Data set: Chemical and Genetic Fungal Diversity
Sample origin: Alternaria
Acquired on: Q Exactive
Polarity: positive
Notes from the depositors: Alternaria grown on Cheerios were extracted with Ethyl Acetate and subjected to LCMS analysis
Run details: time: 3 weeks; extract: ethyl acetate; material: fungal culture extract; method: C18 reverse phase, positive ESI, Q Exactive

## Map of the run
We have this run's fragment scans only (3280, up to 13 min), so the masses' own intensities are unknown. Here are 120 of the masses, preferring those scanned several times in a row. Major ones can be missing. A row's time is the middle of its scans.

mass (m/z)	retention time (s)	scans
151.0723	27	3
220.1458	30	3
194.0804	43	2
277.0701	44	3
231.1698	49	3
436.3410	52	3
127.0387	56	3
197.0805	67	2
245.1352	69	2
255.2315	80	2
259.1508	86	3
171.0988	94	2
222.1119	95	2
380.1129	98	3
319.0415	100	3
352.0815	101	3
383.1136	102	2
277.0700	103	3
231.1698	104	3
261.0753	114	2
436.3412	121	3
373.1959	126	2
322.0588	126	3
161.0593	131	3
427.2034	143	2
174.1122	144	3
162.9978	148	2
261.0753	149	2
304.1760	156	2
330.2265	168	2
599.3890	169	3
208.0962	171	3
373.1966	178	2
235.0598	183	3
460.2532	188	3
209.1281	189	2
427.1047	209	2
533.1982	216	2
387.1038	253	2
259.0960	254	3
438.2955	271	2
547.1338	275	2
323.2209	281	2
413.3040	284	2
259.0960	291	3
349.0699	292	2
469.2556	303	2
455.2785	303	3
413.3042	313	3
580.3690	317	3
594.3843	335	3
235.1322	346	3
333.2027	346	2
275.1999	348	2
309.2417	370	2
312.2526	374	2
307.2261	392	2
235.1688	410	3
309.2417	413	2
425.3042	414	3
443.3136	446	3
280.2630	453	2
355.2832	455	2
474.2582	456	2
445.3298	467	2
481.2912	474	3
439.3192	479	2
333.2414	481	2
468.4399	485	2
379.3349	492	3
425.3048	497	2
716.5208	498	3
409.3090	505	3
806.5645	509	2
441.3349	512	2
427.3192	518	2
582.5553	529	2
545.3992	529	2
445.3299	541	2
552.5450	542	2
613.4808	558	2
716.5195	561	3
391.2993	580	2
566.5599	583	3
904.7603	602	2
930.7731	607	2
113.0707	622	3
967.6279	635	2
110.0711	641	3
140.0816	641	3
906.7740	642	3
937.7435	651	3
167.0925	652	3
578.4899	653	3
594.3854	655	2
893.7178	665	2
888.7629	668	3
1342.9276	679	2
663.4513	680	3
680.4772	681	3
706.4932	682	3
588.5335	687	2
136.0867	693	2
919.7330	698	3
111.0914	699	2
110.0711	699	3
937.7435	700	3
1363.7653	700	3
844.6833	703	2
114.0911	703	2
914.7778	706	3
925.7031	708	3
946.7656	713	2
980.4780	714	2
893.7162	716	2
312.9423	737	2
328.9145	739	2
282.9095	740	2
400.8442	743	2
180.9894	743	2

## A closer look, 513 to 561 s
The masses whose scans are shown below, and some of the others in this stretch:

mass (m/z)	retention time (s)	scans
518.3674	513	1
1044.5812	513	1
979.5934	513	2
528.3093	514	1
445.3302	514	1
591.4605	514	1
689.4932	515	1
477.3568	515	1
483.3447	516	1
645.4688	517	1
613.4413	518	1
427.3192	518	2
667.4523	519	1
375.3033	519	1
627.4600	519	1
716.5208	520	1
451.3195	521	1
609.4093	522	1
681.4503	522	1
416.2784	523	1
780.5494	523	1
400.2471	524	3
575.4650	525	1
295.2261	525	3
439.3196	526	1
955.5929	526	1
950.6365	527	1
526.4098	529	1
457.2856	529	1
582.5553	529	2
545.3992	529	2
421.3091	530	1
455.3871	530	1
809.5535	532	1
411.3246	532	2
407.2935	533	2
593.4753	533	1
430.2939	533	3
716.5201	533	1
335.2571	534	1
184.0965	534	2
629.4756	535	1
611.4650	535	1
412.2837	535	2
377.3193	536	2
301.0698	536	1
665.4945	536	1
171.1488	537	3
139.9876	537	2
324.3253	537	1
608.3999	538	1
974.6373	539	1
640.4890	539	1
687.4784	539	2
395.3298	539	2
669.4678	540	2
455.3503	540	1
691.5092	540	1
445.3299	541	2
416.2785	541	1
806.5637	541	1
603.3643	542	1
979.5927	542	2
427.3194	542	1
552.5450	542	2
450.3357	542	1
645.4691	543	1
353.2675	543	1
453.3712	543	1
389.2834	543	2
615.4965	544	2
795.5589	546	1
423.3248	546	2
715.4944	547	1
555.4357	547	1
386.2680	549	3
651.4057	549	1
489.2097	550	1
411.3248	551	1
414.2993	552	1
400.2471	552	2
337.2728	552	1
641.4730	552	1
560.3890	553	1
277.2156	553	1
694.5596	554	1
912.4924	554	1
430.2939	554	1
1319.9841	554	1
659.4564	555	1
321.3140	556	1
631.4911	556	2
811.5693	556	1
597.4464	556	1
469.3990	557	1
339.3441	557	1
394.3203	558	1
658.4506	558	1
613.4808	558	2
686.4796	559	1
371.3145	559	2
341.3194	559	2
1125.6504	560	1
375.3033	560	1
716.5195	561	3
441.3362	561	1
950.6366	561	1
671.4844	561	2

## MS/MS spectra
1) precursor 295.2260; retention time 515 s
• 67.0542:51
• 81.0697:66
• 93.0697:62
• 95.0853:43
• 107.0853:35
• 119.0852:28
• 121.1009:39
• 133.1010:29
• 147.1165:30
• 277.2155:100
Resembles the [M+H-H2O]+ spectrum of FA 18:3 (m/z 261.2213); the precursor differs by +H2O2. That gives C18H31O3+. Suggests two hydroxyls across a double bond. Treat the relationship as a lead only.
Annotated peaks:
  67.0542: C5H7+
  81.0697: C6H9+
  93.0697: C7H9+
  95.0853: C7H11+
  107.0853: C8H11+
  119.0852: C9H11+
  133.1010: C10H13+
  147.1165: C11H15+
  277.2155: C18H29O2+ loss of H2O

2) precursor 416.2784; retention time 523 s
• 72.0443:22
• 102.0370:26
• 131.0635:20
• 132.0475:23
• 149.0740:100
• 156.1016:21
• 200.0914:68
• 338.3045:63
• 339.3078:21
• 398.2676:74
Best ion formula, uncertain: C25H38NO4+.
Annotated peaks:
  72.0443: C3H6NO+
  156.1016: C8H14NO2+
  200.0914: C9H14NO4+
  398.2676: C25H36NO3+ loss of H2O

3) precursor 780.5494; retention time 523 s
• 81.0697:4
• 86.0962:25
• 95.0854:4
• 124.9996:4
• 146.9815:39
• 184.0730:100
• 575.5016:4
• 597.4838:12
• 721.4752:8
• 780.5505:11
Tentatively the lipid PC 36:5 (C44H78NO8P, [M+H]+).
Annotated peaks:
  86.0962: C5H12N+
  124.9996: C2H6O4P+
  184.0730: C5H15NO4P+
  597.4838: C32H70O7P+
  780.5505: C44H79NO8P+ precursor

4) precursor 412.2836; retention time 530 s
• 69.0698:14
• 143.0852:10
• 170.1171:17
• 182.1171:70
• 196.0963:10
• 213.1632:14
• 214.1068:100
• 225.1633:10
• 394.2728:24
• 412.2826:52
The ion is C26H38NO3+.
Annotated peaks:
  69.0698: C5H9+
  143.0852: C11H11+
  170.1171: C9H16NO2+
  182.1171: C10H16NO2+
  196.0963: C10H14NO3+
  213.1632: C16H21+
  225.1633: C17H21+
  394.2728: C26H36NO2+ loss of H2O
  412.2826: C26H38NO3+ precursor

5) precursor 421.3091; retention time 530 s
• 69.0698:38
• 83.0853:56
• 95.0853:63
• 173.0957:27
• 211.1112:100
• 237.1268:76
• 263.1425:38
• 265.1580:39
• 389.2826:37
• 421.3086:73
Best ion formula, uncertain: C29H41O2+.
Annotated peaks:
  69.0698: C5H9+
  83.0853: C6H11+
  95.0853: C7H11+
  173.0957: C12H13O+
  211.1112: C15H15O+
  237.1268: C17H17O+
  263.1425: C19H19O+
  265.1580: C19H21O+
  389.2826: C28H37O+ loss of CH4O
  421.3086: C29H41O2+ precursor

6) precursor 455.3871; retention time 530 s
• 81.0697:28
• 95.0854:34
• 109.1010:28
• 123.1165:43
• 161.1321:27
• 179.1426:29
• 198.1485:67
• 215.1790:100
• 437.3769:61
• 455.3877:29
The ion is C31H51O2+.
Annotated peaks:
  81.0697: C6H9+
  95.0854: C7H11+
  109.1010: C8H13+
  123.1165: C9H15+
  161.1321: C12H17+
  179.1426: C12H19O+
  215.1790: C16H23+
  437.3769: C31H49O+ loss of H2O
  455.3877: C31H51O2+ precursor

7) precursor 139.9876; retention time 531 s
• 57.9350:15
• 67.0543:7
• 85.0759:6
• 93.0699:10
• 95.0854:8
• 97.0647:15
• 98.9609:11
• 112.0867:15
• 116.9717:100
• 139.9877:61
Reads as inorganic or metal-containing ion. A better scan would help confirm this.

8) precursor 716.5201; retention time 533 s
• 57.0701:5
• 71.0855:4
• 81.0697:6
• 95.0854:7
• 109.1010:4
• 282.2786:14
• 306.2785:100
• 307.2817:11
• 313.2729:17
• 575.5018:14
[M+H]+ of PE 34:2, C39H74NO8P.
Annotated peaks:
  57.0701: C4H9+
  71.0855: C5H11+
  81.0697: C6H9+
  95.0854: C7H11+
  109.1010: C8H13+
  282.2786: C18H36NO+
  306.2785: C20H36NO+
  313.2729: C19H37O3+
  575.5018: C37H67O4+

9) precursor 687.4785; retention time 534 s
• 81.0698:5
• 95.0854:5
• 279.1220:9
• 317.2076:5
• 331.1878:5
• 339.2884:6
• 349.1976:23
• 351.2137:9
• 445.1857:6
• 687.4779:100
Best ion formula, uncertain: C39H68NaO8+. This ion alone may not settle the call.
Annotated peaks:
  81.0698: C6H9+
  95.0854: C7H11+
  279.1220: C15H19O5+
  317.2076: C18H30NaO3+
  331.1878: C18H28NaO4+
  339.2884: C21H39O3+
  349.1976: C18H30NaO5+
  351.2137: C18H32NaO5+
  687.4779: C39H68NaO8+ precursor

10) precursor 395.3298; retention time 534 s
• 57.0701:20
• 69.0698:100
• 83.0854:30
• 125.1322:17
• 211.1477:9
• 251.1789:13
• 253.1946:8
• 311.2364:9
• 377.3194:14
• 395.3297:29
The ion is C28H43O+.
Annotated peaks:
  57.0701: C4H9+
  69.0698: C5H9+
  83.0854: C6H11+
  125.1322: C9H17+
  211.1477: C16H19+
  251.1789: C19H23+
  253.1946: C19H25+
  311.2364: C22H31O+ loss of C6H12
  377.3194: C28H41+ loss of H2O
  395.3297: C28H43O+ precursor

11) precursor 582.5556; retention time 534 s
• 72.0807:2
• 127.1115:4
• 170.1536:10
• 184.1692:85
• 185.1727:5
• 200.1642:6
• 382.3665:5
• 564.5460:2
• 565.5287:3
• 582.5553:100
Best ion formula, uncertain: C35H72N3O3+. A better scan would help confirm this.
Annotated peaks:
  127.1115: C8H15O+
  170.1536: C10H20NO+
  184.1692: C11H22NO+
  200.1642: C11H22NO2+
  382.3665: C24H48NO2+
  582.5553: C35H72N3O3+ precursor

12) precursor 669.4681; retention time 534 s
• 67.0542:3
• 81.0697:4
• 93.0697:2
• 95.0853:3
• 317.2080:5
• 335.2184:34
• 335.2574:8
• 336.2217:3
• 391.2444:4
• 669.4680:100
Best ion formula, uncertain: C39H66NaO7+.
Annotated peaks:
  67.0542: C5H7+
  81.0697: C6H9+
  93.0697: C7H9+
  95.0853: C7H11+
  317.2080: C18H30NaO3+
  335.2184: C18H32NaO4+
  335.2574: C21H35O3+
  391.2444: C21H36NaO5+
  669.4680: C39H66NaO7+ precursor

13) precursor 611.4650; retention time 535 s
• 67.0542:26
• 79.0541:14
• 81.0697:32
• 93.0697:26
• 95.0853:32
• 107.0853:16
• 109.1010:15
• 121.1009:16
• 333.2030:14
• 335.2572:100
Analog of DG 36:6; mass difference -2.0157, -H2. Likely C39H62O5, observed as [M+H]+. The scaffold is a hypothesis.
Annotated peaks:
  67.0542: C5H7+
  79.0541: C6H7+
  81.0697: C6H9+
  93.0697: C7H9+
  95.0853: C7H11+
  107.0853: C8H11+
  109.1010: C8H13+
  335.2572: C21H35O3+

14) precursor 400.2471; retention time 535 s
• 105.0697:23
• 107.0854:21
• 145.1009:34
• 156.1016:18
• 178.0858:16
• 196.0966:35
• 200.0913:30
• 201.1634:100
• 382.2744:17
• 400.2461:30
[M+H]+ of C24H33NO4. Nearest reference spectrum Altersetin, O=C1C(=C(O)C2(C)C(C=CC=CC)C=CC3CC(C)CCC32)C(O)=NC1C(C)O; the fit is partial, so an isomer is as likely. The isomer CC=CC=CC1C=CC2CC(C)CCC2C1(C)C(=O)c1c(O)[nH]c(C(C)O)c1O fits about as well.
Annotated peaks:
  105.0697: C8H9+
  107.0854: C8H11+
  145.1009: C11H13+
  178.0858: C10H12NO2+
  196.0966: C10H14NO3+
  201.1634: C15H21+
  400.2461: C24H34NO4+ precursor

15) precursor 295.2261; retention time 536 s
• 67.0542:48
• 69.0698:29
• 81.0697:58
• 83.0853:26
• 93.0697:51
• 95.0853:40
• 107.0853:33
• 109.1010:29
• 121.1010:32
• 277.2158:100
The ion is C18H31O3+. Possibly formed in the source.
Annotated peaks:
  67.0542: C5H7+
  69.0698: C5H9+
  81.0697: C6H9+
  83.0853: C6H11+
  93.0697: C7H9+
  95.0853: C7H11+
  107.0853: C8H11+
  109.1010: C8H13+
  277.2158: C18H29O2+ loss of H2O

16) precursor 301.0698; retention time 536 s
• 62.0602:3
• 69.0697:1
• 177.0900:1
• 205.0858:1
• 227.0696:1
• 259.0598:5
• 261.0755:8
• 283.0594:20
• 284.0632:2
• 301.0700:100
The ion is C16H13O6+.
Annotated peaks:
  227.0696: C14H11O3+ loss of C2H2O3
  259.0598: C14H11O5+ loss of C2H2O
  283.0594: C16H11O5+ loss of H2O
  301.0700: C16H13O6+ precursor

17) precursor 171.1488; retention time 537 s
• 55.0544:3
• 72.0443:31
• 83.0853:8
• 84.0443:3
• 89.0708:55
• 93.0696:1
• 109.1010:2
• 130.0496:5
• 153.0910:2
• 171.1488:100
C9H19N2O+; most likely C9H18N2O as [M+H]+. No structure assigned.
Annotated peaks:
  55.0544: C4H7+
  72.0443: C3H6NO+ loss of C6H13N
  83.0853: C6H11+ loss of C3H8N2O
  84.0443: C4H6NO+ loss of C5H13N
  89.0708: C3H9N2O+ loss of C6H10
  171.1488: C9H19N2O+ precursor
Structure candidates for C9H18N2O [M+H]+, most likely first:
  3-Cyclohexyl-1,1-dimethylurea, CN(C)C(=O)NC1CCCCC1 (0.14)
  other (0.86)

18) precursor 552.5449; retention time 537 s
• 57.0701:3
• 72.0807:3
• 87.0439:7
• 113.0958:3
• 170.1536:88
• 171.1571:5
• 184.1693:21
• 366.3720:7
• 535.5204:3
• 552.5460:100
C34H70N3O2+; most likely C34H69N3O2 as [M+H]+. No structure assigned. Class: Fatty Acyls.
Annotated peaks:
  87.0439: C4H7O2+
  170.1536: C10H20NO+
  184.1693: C11H22NO+
  366.3720: C24H48NO+
  552.5460: C34H70N3O2+ precursor
Structure candidates for C34H69N3O2 [M+H]+, most likely first:
  CCCCCCCCCCCCCCCCCCCC(=O)NCCCCNCCCNC(=O)CCCCCC (in silico) (0.12)
  other (0.88)

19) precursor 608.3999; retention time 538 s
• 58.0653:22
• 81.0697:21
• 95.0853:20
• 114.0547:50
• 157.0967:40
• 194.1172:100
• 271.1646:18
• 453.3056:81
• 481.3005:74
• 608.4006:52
C31H54N5O7+; most likely C31H53N5O7 as [M+H]+. No structure assigned. Class: Peptidomimetics.
Annotated peaks:
  58.0653: C3H8N+
  81.0697: C6H9+
  95.0853: C7H11+
  114.0547: C5H8NO2+
  157.0967: C7H13N2O2+
  194.1172: C11H16NO2+
  271.1646: C13H23N2O4+
  453.3056: C23H41N4O5+
  481.3005: C24H41N4O6+
  608.4006: C31H54N5O7+ precursor
Structure candidates for C31H53N5O7 [M+H]+, most likely first:
  CCC(C)C1NC(=O)C2CCCN2C(=O)C(C(C)CC)OC(=O)CCNC(=O)C(C)N(C)C(=O)C(C(C)CC)N(C)C1=O (0.06)
  CCC(C)C1N=C(O)C2CCCN2C(=O)C(CC(C)C)OC(=O)CCN=C(O)C(C)N(C)C(=O)C(C(C)CC)N(C)C1=O (0.06)
  other (0.88)

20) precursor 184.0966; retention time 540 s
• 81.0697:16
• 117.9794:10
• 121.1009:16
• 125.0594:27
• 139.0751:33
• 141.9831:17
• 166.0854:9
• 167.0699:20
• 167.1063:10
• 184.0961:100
The ion is C9H14NO3+.
Annotated peaks:
  81.0697: C6H9+
  125.0594: C7H9O2+ loss of C2H5NO
  139.0751: C8H11O2+ loss of CH3NO
  166.0854: C9H12NO2+ loss of H2O
  167.0699: C9H11O3+ loss of NH3
  184.0961: C9H14NO3+ precursor

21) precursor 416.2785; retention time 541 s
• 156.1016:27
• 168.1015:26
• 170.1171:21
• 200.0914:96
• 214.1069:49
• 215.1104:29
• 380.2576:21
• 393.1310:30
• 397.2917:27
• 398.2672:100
C25H38NO4+; most likely C25H37NO4 as [M+H]+. No structure assigned.
Annotated peaks:
  156.1016: C8H14NO2+
  168.1015: C9H14NO2+
  170.1171: C9H16NO2+
  200.0914: C9H14NO4+
  214.1069: C10H16NO4+
  380.2576: C25H34NO2+ loss of 2 H2O
  398.2672: C25H36NO3+ loss of H2O
Structure candidates for C25H37NO4 [M+H]+, most likely first:
  CC1CC(C)C2C(C=CC(C3(C)OC3C)C2C(=O)C2=C(O)C(C(C)C)N(C)C2=O)C1 (0.30)
  other (0.70)

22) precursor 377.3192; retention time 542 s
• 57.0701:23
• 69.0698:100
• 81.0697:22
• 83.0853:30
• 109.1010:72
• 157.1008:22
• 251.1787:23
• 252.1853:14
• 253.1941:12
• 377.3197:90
The ion is C28H41+.
Annotated peaks:
  57.0701: C4H9+
  69.0698: C5H9+
  81.0697: C6H9+
  83.0853: C6H11+
  109.1010: C8H13+
  157.1008: C12H13+
  251.1787: C19H23+
  253.1941: C19H25+
  377.3197: C28H41+ precursor

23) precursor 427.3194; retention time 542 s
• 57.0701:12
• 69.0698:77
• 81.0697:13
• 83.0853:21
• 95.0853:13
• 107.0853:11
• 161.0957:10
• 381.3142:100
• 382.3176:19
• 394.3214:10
C28H43O3+; most likely C28H42O3 as [M+H]+. No structure assigned. Class: Steroids and steroid derivatives.
Annotated peaks:
  57.0701: C4H9+
  69.0698: C5H9+
  81.0697: C6H9+
  83.0853: C6H11+
  95.0853: C7H11+
  107.0853: C8H11+
  161.0957: C11H13O+
  381.3142: C27H41O+ loss of CH2O2

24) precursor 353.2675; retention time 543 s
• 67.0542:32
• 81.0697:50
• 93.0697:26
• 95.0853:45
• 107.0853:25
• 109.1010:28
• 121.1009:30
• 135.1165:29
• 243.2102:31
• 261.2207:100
[M+H]+ of MG 18:3, C21H36O4.
Annotated peaks:
  67.0542: C5H7+
  81.0697: C6H9+
  93.0697: C7H9+
  95.0853: C7H11+
  107.0853: C8H11+
  109.1010: C8H13+
  135.1165: C10H15+
  243.2102: C18H27+
  261.2207: C18H29O+ loss of C3H8O3

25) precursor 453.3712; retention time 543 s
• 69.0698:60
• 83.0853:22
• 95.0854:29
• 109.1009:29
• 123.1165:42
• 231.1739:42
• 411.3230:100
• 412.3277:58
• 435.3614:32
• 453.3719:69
The ion is C31H49O2+.
Annotated peaks:
  69.0698: C5H9+
  83.0853: C6H11+
  95.0854: C7H11+
  109.1009: C8H13+
  123.1165: C9H15+
  231.1739: C16H23O+
  435.3614: C31H47O+ loss of H2O
  453.3719: C31H49O2+ precursor

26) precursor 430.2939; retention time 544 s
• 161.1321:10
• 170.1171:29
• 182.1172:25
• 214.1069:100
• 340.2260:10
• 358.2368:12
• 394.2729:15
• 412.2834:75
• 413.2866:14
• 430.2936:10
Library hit: C(C)(CC)c1c(O)c(C(=O)C2C3C(C)CC(C)CC3C=CC2C2(C)OC2C)c(O)n1C; C26H39NO4; [M+H]+.
Annotated peaks:
  161.1321: C12H17+
  170.1171: C9H16NO2+ (piece *c1c(O)c(C(C)CC)n(C)c1O)
  182.1172: C10H16NO2+
  214.1069: C10H16NO4+
  340.2260: C22H30NO2+ loss of C4H10O2
  358.2368: C22H32NO3+ (piece *C1C=CC2CC(C)CC(C)C2C1C(=O)c1c(O)c(C(C)CC)n(C)c1O)
  394.2729: C26H36NO2+ loss of 2 H2O
  412.2834: C26H38NO3+ loss of H2O
  430.2936: C26H40NO4+ precursor

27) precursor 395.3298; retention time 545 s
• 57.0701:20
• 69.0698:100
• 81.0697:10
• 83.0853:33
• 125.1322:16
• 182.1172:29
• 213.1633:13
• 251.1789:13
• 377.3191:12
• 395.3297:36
C28H43O+; most likely C28H42O as [M+H]+. No structure assigned.
Annotated peaks:
  57.0701: C4H9+
  69.0698: C5H9+
  81.0697: C6H9+
  83.0853: C6H11+
  125.1322: C9H17+
  213.1633: C16H21+
  251.1789: C19H23+
  377.3191: C28H41+ loss of H2O
  395.3297: C28H43O+ precursor
Structure candidates, most likely first:
  CC(C)C(C)C=CC(C)C1CC=C2C3=C(CCC21C)C1(C)CCC(O)CC1=CC3 as [M+H]+ (0.34)
  Cerevisterol, CC(C)C(C)C=CC(C)C1CCC2C3=CC(O)C4(O)CC(O)CCC4(C)C3CCC21C as [M+H-2H2O]+ (0.14)
  other (0.52)

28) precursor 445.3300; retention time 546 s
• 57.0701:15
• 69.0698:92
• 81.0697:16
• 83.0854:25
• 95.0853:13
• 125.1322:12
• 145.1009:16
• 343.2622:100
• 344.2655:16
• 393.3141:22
The ion is C28H45O4+.
Annotated peaks:
  57.0701: C4H9+
  69.0698: C5H9+
  81.0697: C6H9+
  83.0854: C6H11+
  95.0853: C7H11+
  125.1322: C9H17+
  145.1009: C11H13+
  343.2622: C23H35O2+

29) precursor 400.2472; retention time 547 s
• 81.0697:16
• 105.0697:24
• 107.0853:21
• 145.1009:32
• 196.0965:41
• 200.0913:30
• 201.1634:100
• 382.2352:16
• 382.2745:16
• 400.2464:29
C24H34NO4+; most likely C24H33NO4 as [M+H]+. No structure assigned.
Annotated peaks:
  81.0697: C6H9+
  105.0697: C8H9+
  107.0853: C8H11+
  145.1009: C11H13+
  196.0965: C10H14NO3+
  200.0913: C9H14NO4+
  201.1634: C15H21+
  400.2464: C24H34NO4+ precursor
Structure candidates for C24H33NO4 [M+H]+, most likely first:
  CC=CC=CC1C=CC2CC(C)CCC2C1(C)C(=O)C1C(=O)NC(C(C)O)C1=O (0.17)
  CC=CC=CC1C=CC2CC(C)CCC2C1(C)C(=O)C1=C(O)C(CO)N(C)C1=O (in silico) (0.07)
  other (0.76)

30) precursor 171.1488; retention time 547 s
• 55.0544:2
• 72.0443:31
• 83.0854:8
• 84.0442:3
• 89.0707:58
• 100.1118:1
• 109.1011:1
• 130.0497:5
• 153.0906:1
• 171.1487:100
C9H19N2O+; most likely C9H18N2O as [M+H]+. No structure assigned.
Annotated peaks:
  55.0544: C4H7+
  72.0443: C3H6NO+ loss of C6H13N
  83.0854: C6H11+ loss of C3H8N2O
  84.0442: C4H6NO+ loss of C5H13N
  89.0707: C3H9N2O+ loss of C6H10
  171.1487: C9H19N2O+ precursor
Structure candidates for C9H18N2O [M+H]+, most likely first:
  3-Cyclohexyl-1,1-dimethylurea, CN(C)C(=O)NC1CCCCC1 (0.14)
  other (0.86)

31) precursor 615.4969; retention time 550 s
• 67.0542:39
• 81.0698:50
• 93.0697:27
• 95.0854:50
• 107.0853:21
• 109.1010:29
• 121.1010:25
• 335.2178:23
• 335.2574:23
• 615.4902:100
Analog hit: DG 36:6 | [M+H]+ | delta +2.0157 | +H2. Ion C39H67O5+, neutral C39H66O5. Probably two more hydrogens (a reduced form); the site is not known. The formula is firmer than the structure.
Annotated peaks:
  67.0542: C5H7+
  81.0698: C6H9+
  93.0697: C7H9+
  95.0854: C7H11+
  107.0853: C8H11+
  109.1010: C8H13+
  335.2574: C21H35O3+
  615.4902: C39H67O5+ precursor

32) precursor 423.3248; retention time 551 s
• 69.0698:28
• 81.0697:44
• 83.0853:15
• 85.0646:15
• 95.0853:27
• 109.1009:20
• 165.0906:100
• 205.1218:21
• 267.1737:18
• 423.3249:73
The ion is C29H43O2+. Class: Prenol lipids.
Annotated peaks:
  69.0698: C5H9+
  81.0697: C6H9+
  83.0853: C6H11+
  85.0646: C5H9O+
  95.0853: C7H11+
  109.1009: C8H13+
  165.0906: C10H13O2+
  205.1218: C13H17O2+
  267.1737: C19H23O+
  423.3249: C29H43O2+ precursor

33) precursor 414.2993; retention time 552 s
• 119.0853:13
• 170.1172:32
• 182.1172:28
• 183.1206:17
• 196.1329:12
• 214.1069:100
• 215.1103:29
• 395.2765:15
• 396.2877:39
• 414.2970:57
C26H40NO3+; most likely C26H39NO3 as [M+H]+. No structure assigned.

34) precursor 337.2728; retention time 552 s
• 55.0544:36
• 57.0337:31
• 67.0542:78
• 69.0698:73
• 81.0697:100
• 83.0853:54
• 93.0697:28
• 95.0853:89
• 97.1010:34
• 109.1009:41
The ion is C21H37O3+.
Annotated peaks:
  55.0544: C4H7+
  57.0337: C3H5O+
  67.0542: C5H7+
  69.0698: C5H9+
  81.0697: C6H9+
  83.0853: C6H11+
  93.0697: C7H9+
  95.0853: C7H11+
  97.1010: C7H13+
  109.1009: C8H13+

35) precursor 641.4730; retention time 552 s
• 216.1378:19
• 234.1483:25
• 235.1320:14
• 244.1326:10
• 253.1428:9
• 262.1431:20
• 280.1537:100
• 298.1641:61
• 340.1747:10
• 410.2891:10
Best ion formula, uncertain: C35H65N2O8+.
Annotated peaks:
  216.1378: C14H18NO+
  234.1483: C14H20NO2+
  235.1320: C14H19O3+
  244.1326: C15H18NO2+
  253.1428: C14H21O4+
  262.1431: C15H20NO3+
  280.1537: C15H22NO4+
  298.1641: C15H24NO5+
  340.1747: C17H26NO6+
  410.2891: C23H40NO5+

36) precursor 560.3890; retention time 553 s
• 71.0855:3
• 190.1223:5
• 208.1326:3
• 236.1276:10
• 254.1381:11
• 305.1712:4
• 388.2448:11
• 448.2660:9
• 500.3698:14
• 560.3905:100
C31H55NNaO6+; most likely C31H55NO6 as [M+Na]+. No structure assigned. A better scan would help confirm this.
Annotated peaks:
  71.0855: C5H11+
  190.1223: C12H16NO+
  208.1326: C12H18NO2+
  236.1276: C13H18NO3+
  254.1381: C13H20NO4+
  305.1712: C16H26NaO4+
  388.2448: C21H35NNaO4+
  448.2660: C23H39NNaO6+
  500.3698: C29H51NNaO4+ loss of C2H4O2
  560.3905: C31H55NNaO6+ precursor

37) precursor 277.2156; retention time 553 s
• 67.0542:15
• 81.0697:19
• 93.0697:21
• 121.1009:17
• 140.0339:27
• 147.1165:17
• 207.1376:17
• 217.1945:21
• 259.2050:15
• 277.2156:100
The ion is C18H29O2+.
Annotated peaks:
  67.0542: C5H7+
  81.0697: C6H9+
  93.0697: C7H9+
  147.1165: C11H15+
  207.1376: C13H19O2+ loss of C5H10
  217.1945: C16H25+ loss of C2H4O2
  259.2050: C18H27O+ loss of H2O
  277.2156: C18H29O2+ precursor

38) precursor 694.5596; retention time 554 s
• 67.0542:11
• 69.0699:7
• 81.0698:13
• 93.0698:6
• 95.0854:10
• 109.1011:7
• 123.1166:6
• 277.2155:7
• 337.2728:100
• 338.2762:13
Formula candidates: C41H76NO7+, score 0.89. The first would be C41H75NO7 as [M+H]+. Under C41H76NO7+: fragment formulas: 337.2728 C21H37O3+, 277.2155 C18H29O2+, 123.1166 C9H15+, 109.1011 C8H13+, 95.0854 C7H11+, 93.0698 C7H9+, 81.0698 C6H9+, 69.0699 C5H9+, 67.0542 C5H7+.

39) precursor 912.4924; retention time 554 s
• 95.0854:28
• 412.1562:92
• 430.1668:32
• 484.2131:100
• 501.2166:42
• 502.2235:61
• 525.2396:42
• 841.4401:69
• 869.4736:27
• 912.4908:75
Fragments with one fitting formula: 95.0854 C7H11+.

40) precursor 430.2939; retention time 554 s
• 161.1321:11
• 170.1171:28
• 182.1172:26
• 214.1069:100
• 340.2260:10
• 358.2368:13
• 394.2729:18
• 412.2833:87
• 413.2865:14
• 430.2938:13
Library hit: CCC(C)c1c(O)c(C(=O)C2C3C(C)CC(C)CC3C=CC2C2(C)OC2C)c(O)n1C; C26H39NO4; [M+H]+.
Annotated peaks:
  161.1321: C12H17+
  170.1171: C9H16NO2+ (piece *c1c(O)c(C(C)CC)n(C)c1O)
  182.1172: C10H16NO2+
  214.1069: C10H16NO4+
  340.2260: C22H30NO2+ loss of C4H10O2
  358.2368: C22H32NO3+ (piece *C1C=CC2CC(C)CC(C)C2C1C(=O)c1c(O)c(C(C)CC)n(C)c1O)
  394.2729: C26H36NO2+ loss of 2 H2O
  412.2833: C26H38NO3+ loss of H2O
  430.2938: C26H40NO4+ precursor

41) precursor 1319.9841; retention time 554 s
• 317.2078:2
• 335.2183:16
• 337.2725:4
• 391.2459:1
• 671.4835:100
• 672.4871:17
Best ion formula, uncertain: C78H136NaO14+. This ion alone may not settle the call. Much of the strong signal is not assigned to this ion.

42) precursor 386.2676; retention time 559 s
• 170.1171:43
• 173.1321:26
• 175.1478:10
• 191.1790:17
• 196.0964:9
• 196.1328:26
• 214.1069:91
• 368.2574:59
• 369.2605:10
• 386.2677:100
C24H36NO3+; most likely C24H35NO3 as [M+H]+. No structure assigned.
Annotated peaks:
  170.1171: C9H16NO2+
  173.1321: C13H17+
  175.1478: C13H19+
  191.1790: C14H23+
  196.0964: C10H14NO3+
  196.1328: C11H18NO2+
  368.2574: C24H34NO2+ loss of H2O
  386.2677: C24H36NO3+ precursor

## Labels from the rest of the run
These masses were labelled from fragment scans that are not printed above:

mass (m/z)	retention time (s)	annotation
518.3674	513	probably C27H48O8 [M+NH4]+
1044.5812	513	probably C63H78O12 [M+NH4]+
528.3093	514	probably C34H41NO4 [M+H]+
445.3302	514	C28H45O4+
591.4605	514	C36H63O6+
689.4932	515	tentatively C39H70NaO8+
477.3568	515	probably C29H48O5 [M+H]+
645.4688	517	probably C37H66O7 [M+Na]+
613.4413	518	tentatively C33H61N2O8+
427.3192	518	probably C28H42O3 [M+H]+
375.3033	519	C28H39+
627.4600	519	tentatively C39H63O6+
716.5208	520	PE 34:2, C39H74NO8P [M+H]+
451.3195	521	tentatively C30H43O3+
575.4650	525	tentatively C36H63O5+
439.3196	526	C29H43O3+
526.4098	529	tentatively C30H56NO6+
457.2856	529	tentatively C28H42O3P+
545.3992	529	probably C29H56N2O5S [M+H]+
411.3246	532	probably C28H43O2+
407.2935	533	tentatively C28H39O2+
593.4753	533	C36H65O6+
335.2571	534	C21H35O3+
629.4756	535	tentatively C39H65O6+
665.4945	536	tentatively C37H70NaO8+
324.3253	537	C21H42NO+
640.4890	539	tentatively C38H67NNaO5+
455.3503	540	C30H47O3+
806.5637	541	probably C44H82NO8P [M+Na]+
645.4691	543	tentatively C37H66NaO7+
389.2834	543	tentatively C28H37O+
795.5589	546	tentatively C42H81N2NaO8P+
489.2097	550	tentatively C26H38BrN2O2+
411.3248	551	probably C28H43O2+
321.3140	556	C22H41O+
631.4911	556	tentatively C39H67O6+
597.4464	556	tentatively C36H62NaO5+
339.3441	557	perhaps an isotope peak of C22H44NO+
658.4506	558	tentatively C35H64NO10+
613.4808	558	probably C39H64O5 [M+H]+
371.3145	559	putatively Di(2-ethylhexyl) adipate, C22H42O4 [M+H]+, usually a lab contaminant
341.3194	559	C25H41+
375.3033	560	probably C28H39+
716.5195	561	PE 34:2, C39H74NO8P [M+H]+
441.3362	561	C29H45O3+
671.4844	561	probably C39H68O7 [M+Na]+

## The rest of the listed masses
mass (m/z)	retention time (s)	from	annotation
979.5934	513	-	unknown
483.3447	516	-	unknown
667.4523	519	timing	probably [M+2Na-H]+ of the molecule that gives 645.4688 (C37H66O7)
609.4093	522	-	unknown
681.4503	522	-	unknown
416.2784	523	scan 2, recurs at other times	tentatively C25H38NO4+ (perhaps background, or a peak's tail)
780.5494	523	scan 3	tentatively PC 36:5, C44H78NO8P [M+H]+
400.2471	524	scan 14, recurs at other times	tentatively Altersetin or an isomer, C24H33NO4 [M+H]+ (perhaps background, or a peak's tail)
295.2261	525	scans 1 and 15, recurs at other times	C18H31O3+ (perhaps background, or a peak's tail)
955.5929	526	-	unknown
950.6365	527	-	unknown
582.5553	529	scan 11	tentatively C35H72N3O3+
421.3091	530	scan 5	tentatively C29H41O2+
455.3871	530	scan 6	C31H51O2+
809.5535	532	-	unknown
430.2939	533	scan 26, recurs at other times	putatively CCC(C)c1c(O)c(C(=O)C2C3C(C)CC(C)CC3C=CC2C2(C)OC2C)c(O)n1C, C26H39NO4 [M+H]+ (perhaps background, or a peak's tail)
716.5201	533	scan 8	PE 34:2, C39H74NO8P [M+H]+
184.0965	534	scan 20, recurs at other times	C9H14NO3+ (perhaps background, or a peak's tail)
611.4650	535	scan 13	probably C39H62O5 [M+H]+
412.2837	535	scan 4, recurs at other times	C26H38NO3+ (perhaps background, or a peak's tail)
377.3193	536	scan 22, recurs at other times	C28H41+ (perhaps background, or a peak's tail)
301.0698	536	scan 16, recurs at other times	C16H13O6+ (perhaps background, or a peak's tail)
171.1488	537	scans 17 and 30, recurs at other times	probably C9H18N2O [M+H]+ (perhaps background, or a peak's tail)
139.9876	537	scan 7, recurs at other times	probably an inorganic or metal-containing ion (perhaps background, or a peak's tail)
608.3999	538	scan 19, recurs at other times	probably C31H53N5O7 [M+H]+ (perhaps background, or a peak's tail)
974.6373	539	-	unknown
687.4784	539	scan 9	tentatively C39H68NaO8+
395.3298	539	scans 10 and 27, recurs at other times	probably C28H42O [M+H]+ (perhaps background, or a peak's tail)
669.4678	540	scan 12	tentatively C39H66NaO7+
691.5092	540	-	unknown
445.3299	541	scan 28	C28H45O4+
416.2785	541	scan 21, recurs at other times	probably C25H37NO4 [M+H]+ (perhaps background, or a peak's tail)
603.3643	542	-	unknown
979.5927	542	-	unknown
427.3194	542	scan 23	probably C28H42O3 [M+H]+
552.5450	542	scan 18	probably C34H69N3O2 [M+H]+
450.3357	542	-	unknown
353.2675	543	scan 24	MG 18:3, C21H36O4 [M+H]+
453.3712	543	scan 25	C31H49O2+
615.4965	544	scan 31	probably C39H66O5 [M+H]+
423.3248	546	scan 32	C29H43O2+
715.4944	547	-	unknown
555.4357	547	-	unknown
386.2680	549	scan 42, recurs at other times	probably C24H35NO3 [M+H]+ (perhaps background, or a peak's tail)
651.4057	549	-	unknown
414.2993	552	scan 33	probably C26H39NO3 [M+H]+
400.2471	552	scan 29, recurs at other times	probably C24H33NO4 [M+H]+ (perhaps background, or a peak's tail)
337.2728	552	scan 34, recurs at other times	C21H37O3+ (perhaps background, or a peak's tail)
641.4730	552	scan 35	tentatively C35H65N2O8+
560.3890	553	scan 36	probably C31H55NO6 [M+Na]+
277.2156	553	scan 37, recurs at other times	C18H29O2+ (perhaps background, or a peak's tail)
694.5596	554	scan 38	unknown
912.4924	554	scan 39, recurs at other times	unknown (perhaps background, or a peak's tail)
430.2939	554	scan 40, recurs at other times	putatively CCC(C)c1c(O)c(C(=O)C2C3C(C)CC(C)CC3C=CC2C2(C)OC2C)c(O)n1C, C26H39NO4 [M+H]+ (perhaps background, or a peak's tail)
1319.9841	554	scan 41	tentatively C78H136NaO14+ (the spectrum may be mixed)
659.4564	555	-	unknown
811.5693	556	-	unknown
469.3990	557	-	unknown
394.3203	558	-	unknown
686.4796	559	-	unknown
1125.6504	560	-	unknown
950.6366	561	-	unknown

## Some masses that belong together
- At 517 s, 2 masses probably come from one molecule, C37H66O7: 645.4688 [M+Na]+ and 667.4523 [M+2Na-H]+.